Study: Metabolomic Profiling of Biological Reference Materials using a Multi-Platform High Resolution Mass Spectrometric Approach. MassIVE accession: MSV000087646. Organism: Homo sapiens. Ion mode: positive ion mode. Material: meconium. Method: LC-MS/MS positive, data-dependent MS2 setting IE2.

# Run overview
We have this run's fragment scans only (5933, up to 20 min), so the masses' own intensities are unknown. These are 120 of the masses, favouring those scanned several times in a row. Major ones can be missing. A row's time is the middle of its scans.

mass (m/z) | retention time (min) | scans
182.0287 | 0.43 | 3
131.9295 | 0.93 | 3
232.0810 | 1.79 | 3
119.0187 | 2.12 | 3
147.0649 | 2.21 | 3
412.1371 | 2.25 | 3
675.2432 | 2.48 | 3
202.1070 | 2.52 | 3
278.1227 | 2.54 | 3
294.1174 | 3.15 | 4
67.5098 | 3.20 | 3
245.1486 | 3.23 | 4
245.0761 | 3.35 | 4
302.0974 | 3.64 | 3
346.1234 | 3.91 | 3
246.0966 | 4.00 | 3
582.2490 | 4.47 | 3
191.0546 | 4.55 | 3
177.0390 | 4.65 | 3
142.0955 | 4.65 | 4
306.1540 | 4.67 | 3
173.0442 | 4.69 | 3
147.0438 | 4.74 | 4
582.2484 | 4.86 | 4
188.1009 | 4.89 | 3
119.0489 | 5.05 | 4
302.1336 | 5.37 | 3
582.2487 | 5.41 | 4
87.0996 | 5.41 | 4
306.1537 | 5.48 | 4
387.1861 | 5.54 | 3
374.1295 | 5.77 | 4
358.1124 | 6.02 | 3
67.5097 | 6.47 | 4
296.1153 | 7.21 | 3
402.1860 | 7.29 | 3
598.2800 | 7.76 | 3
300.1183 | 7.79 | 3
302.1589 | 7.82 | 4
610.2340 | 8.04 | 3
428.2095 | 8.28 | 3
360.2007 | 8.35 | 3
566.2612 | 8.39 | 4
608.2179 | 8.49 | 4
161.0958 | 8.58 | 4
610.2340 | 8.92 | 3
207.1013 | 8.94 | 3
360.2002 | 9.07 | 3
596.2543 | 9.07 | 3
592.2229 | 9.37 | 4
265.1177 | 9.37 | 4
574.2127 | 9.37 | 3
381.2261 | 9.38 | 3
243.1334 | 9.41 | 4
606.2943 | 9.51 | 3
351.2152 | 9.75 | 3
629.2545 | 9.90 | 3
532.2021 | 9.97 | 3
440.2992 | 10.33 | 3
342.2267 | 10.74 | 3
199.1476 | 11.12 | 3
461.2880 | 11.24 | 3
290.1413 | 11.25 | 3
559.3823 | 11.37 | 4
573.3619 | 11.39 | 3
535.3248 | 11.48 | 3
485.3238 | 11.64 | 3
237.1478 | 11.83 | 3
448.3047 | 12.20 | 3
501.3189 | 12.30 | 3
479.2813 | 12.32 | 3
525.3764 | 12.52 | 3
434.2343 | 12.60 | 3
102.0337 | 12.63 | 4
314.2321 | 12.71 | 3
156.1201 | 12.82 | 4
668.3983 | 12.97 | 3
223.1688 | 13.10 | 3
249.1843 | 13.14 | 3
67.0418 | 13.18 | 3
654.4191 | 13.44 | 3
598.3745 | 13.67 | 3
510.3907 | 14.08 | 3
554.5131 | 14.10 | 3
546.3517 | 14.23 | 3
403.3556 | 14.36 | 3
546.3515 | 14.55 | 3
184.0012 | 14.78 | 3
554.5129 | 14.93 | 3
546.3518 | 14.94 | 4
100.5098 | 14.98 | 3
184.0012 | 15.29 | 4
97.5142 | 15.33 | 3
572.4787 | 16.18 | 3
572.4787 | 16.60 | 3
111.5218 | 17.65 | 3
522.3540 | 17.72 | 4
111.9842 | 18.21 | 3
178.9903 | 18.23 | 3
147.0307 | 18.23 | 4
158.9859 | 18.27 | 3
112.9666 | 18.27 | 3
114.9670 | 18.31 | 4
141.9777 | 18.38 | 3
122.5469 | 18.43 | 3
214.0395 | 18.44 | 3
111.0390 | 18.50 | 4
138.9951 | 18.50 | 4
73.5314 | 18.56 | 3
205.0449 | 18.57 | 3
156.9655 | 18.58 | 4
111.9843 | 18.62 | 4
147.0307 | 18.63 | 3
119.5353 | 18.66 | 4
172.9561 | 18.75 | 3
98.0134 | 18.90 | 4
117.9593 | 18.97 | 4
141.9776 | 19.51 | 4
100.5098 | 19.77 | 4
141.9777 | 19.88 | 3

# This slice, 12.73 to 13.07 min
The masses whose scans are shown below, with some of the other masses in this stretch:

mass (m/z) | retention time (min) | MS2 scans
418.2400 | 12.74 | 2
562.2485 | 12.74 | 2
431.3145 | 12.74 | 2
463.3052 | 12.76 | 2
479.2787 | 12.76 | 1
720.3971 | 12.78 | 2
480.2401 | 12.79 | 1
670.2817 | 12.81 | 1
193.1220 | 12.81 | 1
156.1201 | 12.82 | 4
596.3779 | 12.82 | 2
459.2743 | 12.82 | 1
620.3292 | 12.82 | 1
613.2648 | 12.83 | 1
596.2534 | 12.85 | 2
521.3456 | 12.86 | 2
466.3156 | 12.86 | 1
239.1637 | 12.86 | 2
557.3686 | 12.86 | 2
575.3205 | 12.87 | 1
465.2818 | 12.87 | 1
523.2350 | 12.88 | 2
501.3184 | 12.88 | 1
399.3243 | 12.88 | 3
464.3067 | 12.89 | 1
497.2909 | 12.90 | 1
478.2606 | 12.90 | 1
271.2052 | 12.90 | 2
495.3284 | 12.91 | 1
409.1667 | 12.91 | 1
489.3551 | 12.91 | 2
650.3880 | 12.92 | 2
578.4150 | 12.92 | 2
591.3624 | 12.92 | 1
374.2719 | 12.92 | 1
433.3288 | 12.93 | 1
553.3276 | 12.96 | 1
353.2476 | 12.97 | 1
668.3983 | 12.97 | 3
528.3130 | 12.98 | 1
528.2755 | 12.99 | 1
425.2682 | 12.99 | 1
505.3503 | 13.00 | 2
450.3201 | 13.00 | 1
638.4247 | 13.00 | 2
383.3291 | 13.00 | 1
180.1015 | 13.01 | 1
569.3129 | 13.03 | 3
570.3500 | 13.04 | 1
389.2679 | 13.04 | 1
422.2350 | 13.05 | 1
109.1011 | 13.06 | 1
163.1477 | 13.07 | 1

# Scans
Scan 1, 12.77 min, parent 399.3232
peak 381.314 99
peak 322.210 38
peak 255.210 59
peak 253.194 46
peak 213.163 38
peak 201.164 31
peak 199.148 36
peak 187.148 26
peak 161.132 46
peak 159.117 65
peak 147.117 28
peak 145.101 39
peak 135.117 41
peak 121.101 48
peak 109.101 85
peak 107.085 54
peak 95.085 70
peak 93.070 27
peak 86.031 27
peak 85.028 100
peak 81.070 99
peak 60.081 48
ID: Composition C27H43O2+; not identified further. Estimated probability 1.00.
Annotated peaks: 81.070 = C6H9+; 85.028 = C4H5O2+; 93.070 = C7H9+; 95.085 = C7H11+; 107.085 = C8H11+; 109.101 = C8H13+; 121.101 = C9H13+; 135.117 = C10H15+; 145.101 = C11H13+; 147.117 = C11H15+; 159.117 = C12H15+; 161.132 = C12H17+; 187.148 = C14H19+; 199.148 = C15H19+; 201.164 = C15H21+; 213.163 = C16H21+; 253.194 = C19H25+; 255.210 = C19H27+; 381.314 = C27H41O+

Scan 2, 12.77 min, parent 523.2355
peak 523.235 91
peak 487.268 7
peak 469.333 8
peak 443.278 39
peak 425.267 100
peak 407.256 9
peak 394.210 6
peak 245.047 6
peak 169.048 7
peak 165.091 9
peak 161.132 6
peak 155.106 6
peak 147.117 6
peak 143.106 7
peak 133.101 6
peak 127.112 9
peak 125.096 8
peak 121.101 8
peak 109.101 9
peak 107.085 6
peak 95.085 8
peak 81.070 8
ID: Best ion formula, uncertain: C27H39O8S+. Estimated probability 0.79.
Annotated peaks: 81.070 = C6H9+; 95.085 = C7H11+; 107.085 = C8H11+; 109.101 = C8H13+; 121.101 = C9H13+; 125.096 = C8H13O+; 127.112 = C8H15O+; 133.101 = C10H13+; 143.106 = C8H15O2+; 147.117 = C11H15+; 155.106 = C9H15O2+; 161.132 = C12H17+; 165.091 = C10H13O2+; 169.048 = C8H9O4+; 245.047 = C10H13O5S+; 425.267 = C27H37O4+; 443.278 = C27H39O5+; 523.235 = C27H39O8S+ precursor

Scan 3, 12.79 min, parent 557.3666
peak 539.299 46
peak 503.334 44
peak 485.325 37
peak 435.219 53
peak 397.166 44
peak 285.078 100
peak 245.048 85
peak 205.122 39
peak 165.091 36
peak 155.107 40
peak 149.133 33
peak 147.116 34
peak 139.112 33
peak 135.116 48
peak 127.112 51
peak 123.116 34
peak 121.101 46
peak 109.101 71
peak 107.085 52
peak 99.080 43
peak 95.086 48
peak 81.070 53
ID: Neutral losses: 3 H2O to 503.334. Fragments with one fitting formula: 155.107 C9H15O2+, 149.133 C11H17+, 147.116 C11H15+, 139.112 C9H15O+, 135.116 C10H15+, 127.112 C8H15O+, 123.116 C9H15+, 121.101 C9H13+, 109.101 C8H13+, 107.085 C8H11+, 99.080 C6H11O+, 95.086 C7H11+, 81.070 C6H9+. No confident formula. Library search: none.

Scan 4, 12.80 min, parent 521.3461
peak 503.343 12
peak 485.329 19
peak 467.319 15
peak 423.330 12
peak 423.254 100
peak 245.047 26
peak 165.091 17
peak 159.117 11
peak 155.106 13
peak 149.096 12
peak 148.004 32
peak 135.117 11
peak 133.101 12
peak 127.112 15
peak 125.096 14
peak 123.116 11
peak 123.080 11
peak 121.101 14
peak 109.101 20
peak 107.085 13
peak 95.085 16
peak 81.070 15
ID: Best ion formula, uncertain: C30H49O7+. Estimated probability 0.82.
Annotated peaks: 81.070 = C6H9+; 95.085 = C7H11+; 107.085 = C8H11+; 109.101 = C8H13+; 121.101 = C9H13+; 123.080 = C8H11O+; 123.116 = C9H15+; 125.096 = C8H13O+; 127.112 = C8H15O+; 133.101 = C10H13+; 135.117 = C10H15+; 149.096 = C10H13O+; 155.106 = C9H15O2+; 159.117 = C12H15+; 165.091 = C10H13O2+; 423.254 = C27H35O4+

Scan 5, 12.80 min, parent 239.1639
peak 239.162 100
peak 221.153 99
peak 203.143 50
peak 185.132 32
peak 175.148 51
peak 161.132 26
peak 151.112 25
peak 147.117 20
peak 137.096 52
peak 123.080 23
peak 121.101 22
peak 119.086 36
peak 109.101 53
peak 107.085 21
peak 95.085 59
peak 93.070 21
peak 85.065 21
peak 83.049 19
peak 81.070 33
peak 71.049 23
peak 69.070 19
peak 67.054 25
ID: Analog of 1-methyl-4-(6-methylhept-5-en-2-yl)-2,3-dioxabicyclo[2.2.2]oct-5-ene (CC(C)=CCCC(C)C12C=CC(C)(CC1)OO2); mass difference +1.9793, +O -CH2. (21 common, 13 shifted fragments) So [M+H]+ of C14H22O3. Treat the relationship as a lead only.
Annotated peaks: 67.054 = C5H7+; 69.070 = C5H9+; 71.049 = C4H7O+; 81.070 = C6H9+; 83.049 = C5H7O+; 85.065 = C5H9O+; 93.070 = C7H9+; 95.085 = C7H11+; 107.085 = C8H11+; 109.101 = C8H13+; 119.086 = C9H11+; 121.101 = C9H13+; 123.080 = C8H11O+; 137.096 = C9H13O+; 147.117 = C11H15+; 151.112 = C10H15O+; 161.132 = C12H17+; 175.148 = C13H19+; 203.143 = C14H19O+; 221.153 = C14H21O2+; 239.162 = C14H23O3+ precursor

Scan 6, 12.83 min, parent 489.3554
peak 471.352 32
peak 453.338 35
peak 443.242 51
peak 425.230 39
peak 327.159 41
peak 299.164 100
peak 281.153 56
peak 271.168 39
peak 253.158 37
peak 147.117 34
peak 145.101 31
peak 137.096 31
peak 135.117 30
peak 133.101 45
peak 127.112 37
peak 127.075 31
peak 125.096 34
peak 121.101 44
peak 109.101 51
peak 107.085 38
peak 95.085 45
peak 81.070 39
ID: Best ion formula, uncertain: C30H49O5+. Estimated probability 0.82.
Annotated peaks: 81.070 = C6H9+; 95.085 = C7H11+; 107.085 = C8H11+; 109.101 = C8H13+; 121.101 = C9H13+; 125.096 = C8H13O+; 127.075 = C7H11O2+; 127.112 = C8H15O+; 133.101 = C10H13+; 135.117 = C10H15+; 137.096 = C9H13O+; 145.101 = C11H13+; 147.117 = C11H15+; 253.158 = C18H21O+; 271.168 = C18H23O2+; 453.338 = C30H45O3+

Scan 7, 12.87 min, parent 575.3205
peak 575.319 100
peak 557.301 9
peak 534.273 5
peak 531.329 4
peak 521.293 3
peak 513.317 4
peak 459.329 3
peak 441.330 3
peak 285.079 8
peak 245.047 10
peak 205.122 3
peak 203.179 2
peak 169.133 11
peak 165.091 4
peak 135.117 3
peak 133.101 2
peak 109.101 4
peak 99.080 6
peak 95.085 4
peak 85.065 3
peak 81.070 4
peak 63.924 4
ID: Fragments with one fitting formula: 169.133 C9H17N2O+, 165.091 C10H13O2+, 135.117 C10H15+, 133.101 C10H13+, 109.101 C8H13+, 99.080 C6H11O+, 95.085 C7H11+, 85.065 C5H9O+, 81.070 C6H9+. No confident formula. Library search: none.

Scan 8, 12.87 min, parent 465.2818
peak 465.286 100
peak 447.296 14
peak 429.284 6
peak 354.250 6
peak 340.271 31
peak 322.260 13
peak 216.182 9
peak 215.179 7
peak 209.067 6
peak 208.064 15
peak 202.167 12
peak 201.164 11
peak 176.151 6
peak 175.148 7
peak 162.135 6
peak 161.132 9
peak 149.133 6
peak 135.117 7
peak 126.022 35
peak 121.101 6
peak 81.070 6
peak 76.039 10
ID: Fragments with one fitting formula: 161.132 C12H17+, 149.133 C11H17+, 135.117 C10H15+, 121.101 C9H13+, 81.070 C6H9+, 76.039 C2H6NO2+. No confident formula. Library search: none.

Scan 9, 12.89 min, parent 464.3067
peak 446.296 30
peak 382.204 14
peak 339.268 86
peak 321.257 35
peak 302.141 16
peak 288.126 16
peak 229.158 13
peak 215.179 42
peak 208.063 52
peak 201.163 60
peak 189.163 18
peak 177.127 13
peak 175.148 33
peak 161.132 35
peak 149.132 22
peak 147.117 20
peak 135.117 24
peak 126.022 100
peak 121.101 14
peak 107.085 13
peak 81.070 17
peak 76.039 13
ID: Neutral losses: H2O to 446.296. Fragments with one fitting formula: 161.132 C12H17+, 149.132 C11H17+, 147.117 C11H15+, 135.117 C10H15+, 121.101 C9H13+, 107.085 C8H11+, 81.070 C6H9+, 76.039 C2H6NO2+. No confident formula. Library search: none.

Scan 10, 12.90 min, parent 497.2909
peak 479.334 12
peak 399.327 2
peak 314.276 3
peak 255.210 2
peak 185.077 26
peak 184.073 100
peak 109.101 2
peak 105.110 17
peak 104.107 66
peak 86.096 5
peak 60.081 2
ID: Fragments with one fitting formula: 104.107 C5H14NO+, 86.096 C5H12N+. No confident formula. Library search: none.

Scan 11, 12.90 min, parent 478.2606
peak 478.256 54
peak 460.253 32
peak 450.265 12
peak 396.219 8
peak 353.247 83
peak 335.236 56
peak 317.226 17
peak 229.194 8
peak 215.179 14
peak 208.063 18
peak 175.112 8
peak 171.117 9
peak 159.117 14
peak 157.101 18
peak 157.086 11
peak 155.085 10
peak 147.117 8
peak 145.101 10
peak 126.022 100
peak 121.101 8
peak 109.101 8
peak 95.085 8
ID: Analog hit: taurohyocholic acid | CC(CCC(=O)NCCS(=O)(=O)O)C1CCC2C3C(O)C(O)C4CC(O)CCC4(C)C3CCC12C | [M+H-2H2O]+ | delta -2.0157 | -H2. 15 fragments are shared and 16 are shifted. Ion formula C26H40NO5S+. The link is tentative.
Annotated peaks: 95.085 = C7H11+; 109.101 = C8H13+; 121.101 = C9H13+; 126.022 = C2H8NO3S+; 145.101 = C11H13+; 147.117 = C11H15+; 155.085 = C12H11+; 157.101 = C12H13+; 159.117 = C12H15+; 171.117 = C13H15+; 175.112 = C12H15O+; 208.063 = C7H14NO4S+; 215.179 = C16H23+; 317.226 = C24H29+; 335.236 = C24H31O+; 353.247 = C24H33O2+; 460.253 = C26H38NO4S+

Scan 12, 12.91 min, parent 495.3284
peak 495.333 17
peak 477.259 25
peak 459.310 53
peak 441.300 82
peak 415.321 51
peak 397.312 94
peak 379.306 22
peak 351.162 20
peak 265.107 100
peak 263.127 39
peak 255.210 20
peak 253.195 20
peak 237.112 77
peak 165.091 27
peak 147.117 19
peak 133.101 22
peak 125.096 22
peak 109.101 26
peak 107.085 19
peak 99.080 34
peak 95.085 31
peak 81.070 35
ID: Fragments with one fitting formula: 147.117 C11H15+, 133.101 C10H13+, 125.096 C8H13O+, 109.101 C8H13+, 107.085 C8H11+, 99.080 C6H11O+, 95.085 C7H11+, 81.070 C6H9+. No confident formula. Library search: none.

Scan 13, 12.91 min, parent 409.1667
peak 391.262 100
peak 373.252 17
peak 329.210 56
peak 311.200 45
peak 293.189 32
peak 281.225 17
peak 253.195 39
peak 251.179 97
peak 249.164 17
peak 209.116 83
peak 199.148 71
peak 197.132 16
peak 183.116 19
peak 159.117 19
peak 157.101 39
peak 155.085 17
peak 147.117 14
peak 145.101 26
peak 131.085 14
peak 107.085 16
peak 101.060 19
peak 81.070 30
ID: Best ion formula, uncertain: C21H29O6S+. This ion alone may not settle the call. Estimated probability 0.87.
Annotated peaks: 81.070 = C6H9+; 101.060 = C5H9O2+; 107.085 = C8H11+; 131.085 = C10H11+; 145.101 = C11H13+; 147.117 = C11H15+; 155.085 = C12H11+; 157.101 = C12H13+; 159.117 = C12H15+; 183.116 = C14H15+; 197.132 = C15H17+; 199.148 = C15H19+; 209.116 = C12H17O3+; 249.164 = C19H21+; 251.179 = C19H23+; 253.195 = C19H25+; 311.200 = C21H27O2+; 329.210 = C21H29O3+

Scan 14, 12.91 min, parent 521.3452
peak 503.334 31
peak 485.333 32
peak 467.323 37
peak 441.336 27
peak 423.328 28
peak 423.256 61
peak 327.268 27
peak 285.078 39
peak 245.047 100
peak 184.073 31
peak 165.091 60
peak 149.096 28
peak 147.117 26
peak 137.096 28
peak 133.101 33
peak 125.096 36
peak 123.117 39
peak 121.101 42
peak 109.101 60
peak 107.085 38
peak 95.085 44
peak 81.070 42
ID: Neutral losses: H2O to 503.334. Fragments with one fitting formula: 149.096 C10H13O+, 147.117 C11H15+, 137.096 C9H13O+, 133.101 C10H13+, 125.096 C8H13O+, 123.117 C9H15+, 121.101 C9H13+, 109.101 C8H13+, 107.085 C8H11+, 95.085 C7H11+, 81.070 C6H9+. No confident formula. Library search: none.

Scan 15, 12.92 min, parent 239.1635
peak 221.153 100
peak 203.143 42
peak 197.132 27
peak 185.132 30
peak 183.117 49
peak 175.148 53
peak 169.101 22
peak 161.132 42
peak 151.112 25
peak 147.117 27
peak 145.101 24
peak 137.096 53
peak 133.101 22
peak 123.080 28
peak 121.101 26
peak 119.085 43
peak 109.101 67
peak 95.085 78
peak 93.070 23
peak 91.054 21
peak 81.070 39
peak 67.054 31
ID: Composition C14H23O3+; not identified further. Estimated probability 0.99.
Annotated peaks: 67.054 = C5H7+; 81.070 = C6H9+; 91.054 = C7H7+; 93.070 = C7H9+; 95.085 = C7H11+; 109.101 = C8H13+; 119.085 = C9H11+; 121.101 = C9H13+; 123.080 = C8H11O+; 133.101 = C10H13+; 137.096 = C9H13O+; 145.101 = C11H13+; 147.117 = C11H15+; 151.112 = C10H15O+; 161.132 = C12H17+; 169.101 = C13H13+; 175.148 = C13H19+; 185.132 = C14H17+; 203.143 = C14H19O+; 221.153 = C14H21O2+

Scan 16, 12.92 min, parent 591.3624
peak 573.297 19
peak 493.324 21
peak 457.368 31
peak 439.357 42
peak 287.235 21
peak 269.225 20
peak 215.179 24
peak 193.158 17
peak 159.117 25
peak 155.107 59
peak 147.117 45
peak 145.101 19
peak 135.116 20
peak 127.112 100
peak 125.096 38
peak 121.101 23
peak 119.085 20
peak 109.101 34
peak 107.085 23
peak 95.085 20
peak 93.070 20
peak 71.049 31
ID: Fragments with one fitting formula: 159.117 C12H15+, 155.107 C9H15O2+, 147.117 C11H15+, 145.101 C11H13+, 135.116 C10H15+, 127.112 C8H15O+, 125.096 C8H13O+, 121.101 C9H13+, 119.085 C9H11+, 109.101 C8H13+, 107.085 C8H11+, 95.085 C7H11+, 93.070 C7H9+, 71.049 C4H7O+. Tentative formulas, best first: C32H51N2O8+ 0.42. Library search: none.

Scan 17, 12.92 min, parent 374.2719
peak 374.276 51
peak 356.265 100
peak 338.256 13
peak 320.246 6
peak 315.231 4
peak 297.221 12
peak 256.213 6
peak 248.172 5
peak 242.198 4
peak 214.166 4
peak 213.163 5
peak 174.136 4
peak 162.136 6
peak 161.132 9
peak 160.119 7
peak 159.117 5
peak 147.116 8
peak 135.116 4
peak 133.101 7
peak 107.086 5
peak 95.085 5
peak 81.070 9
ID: Fragments with one fitting formula: 161.132 C12H17+, 159.117 C12H15+, 147.116 C11H15+, 133.101 C10H13+, 81.070 C6H9+. No confident formula. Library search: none.

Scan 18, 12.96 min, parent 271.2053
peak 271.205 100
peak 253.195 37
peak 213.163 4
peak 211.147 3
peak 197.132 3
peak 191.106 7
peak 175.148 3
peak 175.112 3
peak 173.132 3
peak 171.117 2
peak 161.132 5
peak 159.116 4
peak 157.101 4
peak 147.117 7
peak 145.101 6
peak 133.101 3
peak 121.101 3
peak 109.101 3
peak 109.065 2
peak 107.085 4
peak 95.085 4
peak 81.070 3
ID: Composition C19H27O+; not identified further. Estimated probability 1.00.
Annotated peaks: 81.070 = C6H9+; 95.085 = C7H11+; 107.085 = C8H11+; 109.065 = C7H9O+; 109.101 = C8H13+; 121.101 = C9H13+; 133.101 = C10H13+; 145.101 = C11H13+; 147.117 = C11H15+; 157.101 = C12H13+; 159.116 = C12H15+; 161.132 = C12H17+; 171.117 = C13H15+; 173.132 = C13H17+; 175.112 = C12H15O+; 175.148 = C13H19+; 197.132 = C15H17+; 211.147 = C16H19+; 213.163 = C16H21+; 253.195 = C19H25+; 271.205 = C19H27O+ precursor

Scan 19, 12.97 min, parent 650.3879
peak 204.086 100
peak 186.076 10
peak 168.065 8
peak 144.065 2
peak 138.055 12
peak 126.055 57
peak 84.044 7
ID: Composition C35H56NO10+; not identified further. Estimated probability 0.94.
Annotated peaks: 84.044 = C4H6NO+; 126.055 = C6H8NO2+; 138.055 = C7H8NO2+; 168.065 = C8H10NO3+; 186.076 = C8H12NO4+; 204.086 = C8H14NO5+

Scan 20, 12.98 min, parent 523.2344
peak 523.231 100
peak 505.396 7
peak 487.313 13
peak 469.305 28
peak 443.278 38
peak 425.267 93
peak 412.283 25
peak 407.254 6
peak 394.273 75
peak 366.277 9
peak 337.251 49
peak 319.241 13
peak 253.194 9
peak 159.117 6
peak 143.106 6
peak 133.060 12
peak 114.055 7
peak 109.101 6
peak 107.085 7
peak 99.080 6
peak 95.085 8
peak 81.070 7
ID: Neutral losses: SO3 to 443.278. Fragments with one fitting formula: 159.117 C12H15+, 143.106 C8H15O2+, 114.055 C5H8NO2+, 109.101 C8H13+, 107.085 C8H11+, 99.080 C6H11O+, 95.085 C7H11+, 81.070 C6H9+. No confident formula. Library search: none.

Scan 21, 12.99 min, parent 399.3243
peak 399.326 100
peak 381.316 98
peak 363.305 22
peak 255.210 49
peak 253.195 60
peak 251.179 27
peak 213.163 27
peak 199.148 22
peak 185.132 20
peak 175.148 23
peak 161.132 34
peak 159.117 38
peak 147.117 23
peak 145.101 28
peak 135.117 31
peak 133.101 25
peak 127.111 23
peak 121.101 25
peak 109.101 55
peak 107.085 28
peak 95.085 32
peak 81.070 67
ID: Composition C27H43O2+; not identified further. Estimated probability 1.00.
Annotated peaks: 81.070 = C6H9+; 95.085 = C7H11+; 107.085 = C8H11+; 109.101 = C8H13+; 121.101 = C9H13+; 127.111 = C8H15O+; 133.101 = C10H13+; 135.117 = C10H15+; 145.101 = C11H13+; 147.117 = C11H15+; 159.117 = C12H15+; 161.132 = C12H17+; 175.148 = C13H19+; 185.132 = C14H17+; 199.148 = C15H19+; 213.163 = C16H21+; 253.195 = C19H25+; 255.210 = C19H27+; 363.305 = C27H39+; 381.316 = C27H41O+; 399.326 = C27H43O2+ precursor

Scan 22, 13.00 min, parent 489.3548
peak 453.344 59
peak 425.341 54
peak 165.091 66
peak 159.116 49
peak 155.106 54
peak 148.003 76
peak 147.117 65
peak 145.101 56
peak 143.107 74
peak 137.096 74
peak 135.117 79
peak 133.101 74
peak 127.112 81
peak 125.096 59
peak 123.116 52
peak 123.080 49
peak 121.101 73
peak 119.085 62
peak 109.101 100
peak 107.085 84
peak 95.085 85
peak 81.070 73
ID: Best ion formula, uncertain: C30H49O5+. Estimated probability 0.61.
Annotated peaks: 81.070 = C6H9+; 95.085 = C7H11+; 107.085 = C8H11+; 109.101 = C8H13+; 119.085 = C9H11+; 121.101 = C9H13+; 123.080 = C8H11O+; 123.116 = C9H15+; 125.096 = C8H13O+; 127.112 = C8H15O+; 133.101 = C10H13+; 135.117 = C10H15+; 137.096 = C9H13O+; 143.107 = C8H15O2+; 145.101 = C11H13+; 147.117 = C11H15+; 155.106 = C9H15O2+; 159.116 = C12H15+; 165.091 = C10H13O2+; 425.341 = C29H45O2+

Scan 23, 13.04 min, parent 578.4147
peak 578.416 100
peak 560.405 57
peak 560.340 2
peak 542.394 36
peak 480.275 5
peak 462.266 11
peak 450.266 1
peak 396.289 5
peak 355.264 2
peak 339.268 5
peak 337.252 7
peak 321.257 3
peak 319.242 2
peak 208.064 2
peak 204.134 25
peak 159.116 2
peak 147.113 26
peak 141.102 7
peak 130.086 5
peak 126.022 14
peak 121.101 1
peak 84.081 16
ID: [M+H]+ of C32H55N3O6; a weak lead is CC(CCC(=O)NCC(=O)NC(CCCCN)C(=O)O)C1CCC2C3CCC4CC(O)CCC4(C)C3CC(O)C12C or something close to it. Estimated probability 0.52.
Annotated peaks: 84.081 = C5H10N+; 130.086 = C6H12NO2+; 141.102 = C7H13N2O+; 147.113 = C6H15N2O2+; 204.134 = C8H18N3O3+; 339.268 = C24H35O+; 542.394 = C32H52N3O4+; 560.405 = C32H54N3O5+; 578.416 = C32H56N3O6+ precursor
Candidates for C32H55N3O6 [M+H]+, with the chance of each: CC(CCC(=O)NCC(=O)NC(CCCCN)C(=O)O)C1CCC2C3CCC4CC(O)CCC4(C)C3CC(O)C12C: 0.15; CC(CCC(=O)NCC(=O)O)C1CCC2C3C(O)CC4CC(NC(CCCCN)C(=O)O)CCC4(C)C3CCC12C: 0.09; CC(CCC(=O)NCC(=O)NC(CCCCN)C(=O)O)C1CCC2C3CC(O)C4CC(O)CCC4(C)C3CCC12C (in silico): 0.03; CC(CCC(=O)NCC(=O)NC(CCCCN)C(=O)O)C1CCC2C3C(O)CC4CC(O)CCC4(C)C3CCC12C (in silico): 0.03; other: 0.70

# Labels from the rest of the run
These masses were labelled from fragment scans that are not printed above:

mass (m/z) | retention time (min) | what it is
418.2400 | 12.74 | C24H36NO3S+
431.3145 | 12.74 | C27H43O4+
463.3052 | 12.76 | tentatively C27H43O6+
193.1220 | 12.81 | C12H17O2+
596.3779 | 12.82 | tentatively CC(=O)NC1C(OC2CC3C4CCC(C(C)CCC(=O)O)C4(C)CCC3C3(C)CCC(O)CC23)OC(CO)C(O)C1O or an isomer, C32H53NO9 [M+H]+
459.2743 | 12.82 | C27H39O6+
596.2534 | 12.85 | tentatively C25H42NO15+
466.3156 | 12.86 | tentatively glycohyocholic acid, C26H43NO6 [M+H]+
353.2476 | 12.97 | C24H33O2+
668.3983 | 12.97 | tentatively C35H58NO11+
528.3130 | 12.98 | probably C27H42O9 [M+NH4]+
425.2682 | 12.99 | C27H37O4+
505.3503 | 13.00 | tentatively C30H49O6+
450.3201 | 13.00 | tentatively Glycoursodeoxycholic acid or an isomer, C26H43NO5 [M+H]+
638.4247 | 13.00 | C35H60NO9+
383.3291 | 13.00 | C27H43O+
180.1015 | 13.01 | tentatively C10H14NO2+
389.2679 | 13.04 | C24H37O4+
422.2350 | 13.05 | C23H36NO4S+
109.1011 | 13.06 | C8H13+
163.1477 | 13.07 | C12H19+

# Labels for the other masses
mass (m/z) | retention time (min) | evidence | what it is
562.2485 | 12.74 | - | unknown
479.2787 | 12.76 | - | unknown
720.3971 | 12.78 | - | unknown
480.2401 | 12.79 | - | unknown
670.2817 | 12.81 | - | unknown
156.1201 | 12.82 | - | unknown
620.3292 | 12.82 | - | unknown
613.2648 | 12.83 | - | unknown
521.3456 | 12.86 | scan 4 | tentatively C30H49O7+
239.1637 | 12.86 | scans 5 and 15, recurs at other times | probably C14H22O3 [M+H]+ (perhaps background, or a peak's tail)
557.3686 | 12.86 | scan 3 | unknown
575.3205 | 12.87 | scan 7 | unknown
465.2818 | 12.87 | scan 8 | unknown
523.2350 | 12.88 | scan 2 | tentatively C27H39O8S+
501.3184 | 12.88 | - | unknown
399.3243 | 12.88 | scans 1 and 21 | C27H43O2+
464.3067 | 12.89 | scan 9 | unknown
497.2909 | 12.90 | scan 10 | unknown
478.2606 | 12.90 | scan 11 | C26H40NO5S+
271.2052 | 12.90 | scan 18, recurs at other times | C19H27O+ (perhaps background, or a peak's tail)
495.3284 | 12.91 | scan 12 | unknown
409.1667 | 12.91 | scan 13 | tentatively C21H29O6S+
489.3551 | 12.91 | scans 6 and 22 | tentatively C30H49O5+
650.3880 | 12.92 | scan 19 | C35H56NO10+
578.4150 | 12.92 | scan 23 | tentatively CC(CCC(=O)NCC(=O)NC(CCCCN)C(=O)O)C1CCC2C3CCC4CC(O)CCC4(C)C3CC(O)C12C or an isomer, C32H55N3O6 [M+H]+
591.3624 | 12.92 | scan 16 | unknown
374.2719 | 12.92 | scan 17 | unknown
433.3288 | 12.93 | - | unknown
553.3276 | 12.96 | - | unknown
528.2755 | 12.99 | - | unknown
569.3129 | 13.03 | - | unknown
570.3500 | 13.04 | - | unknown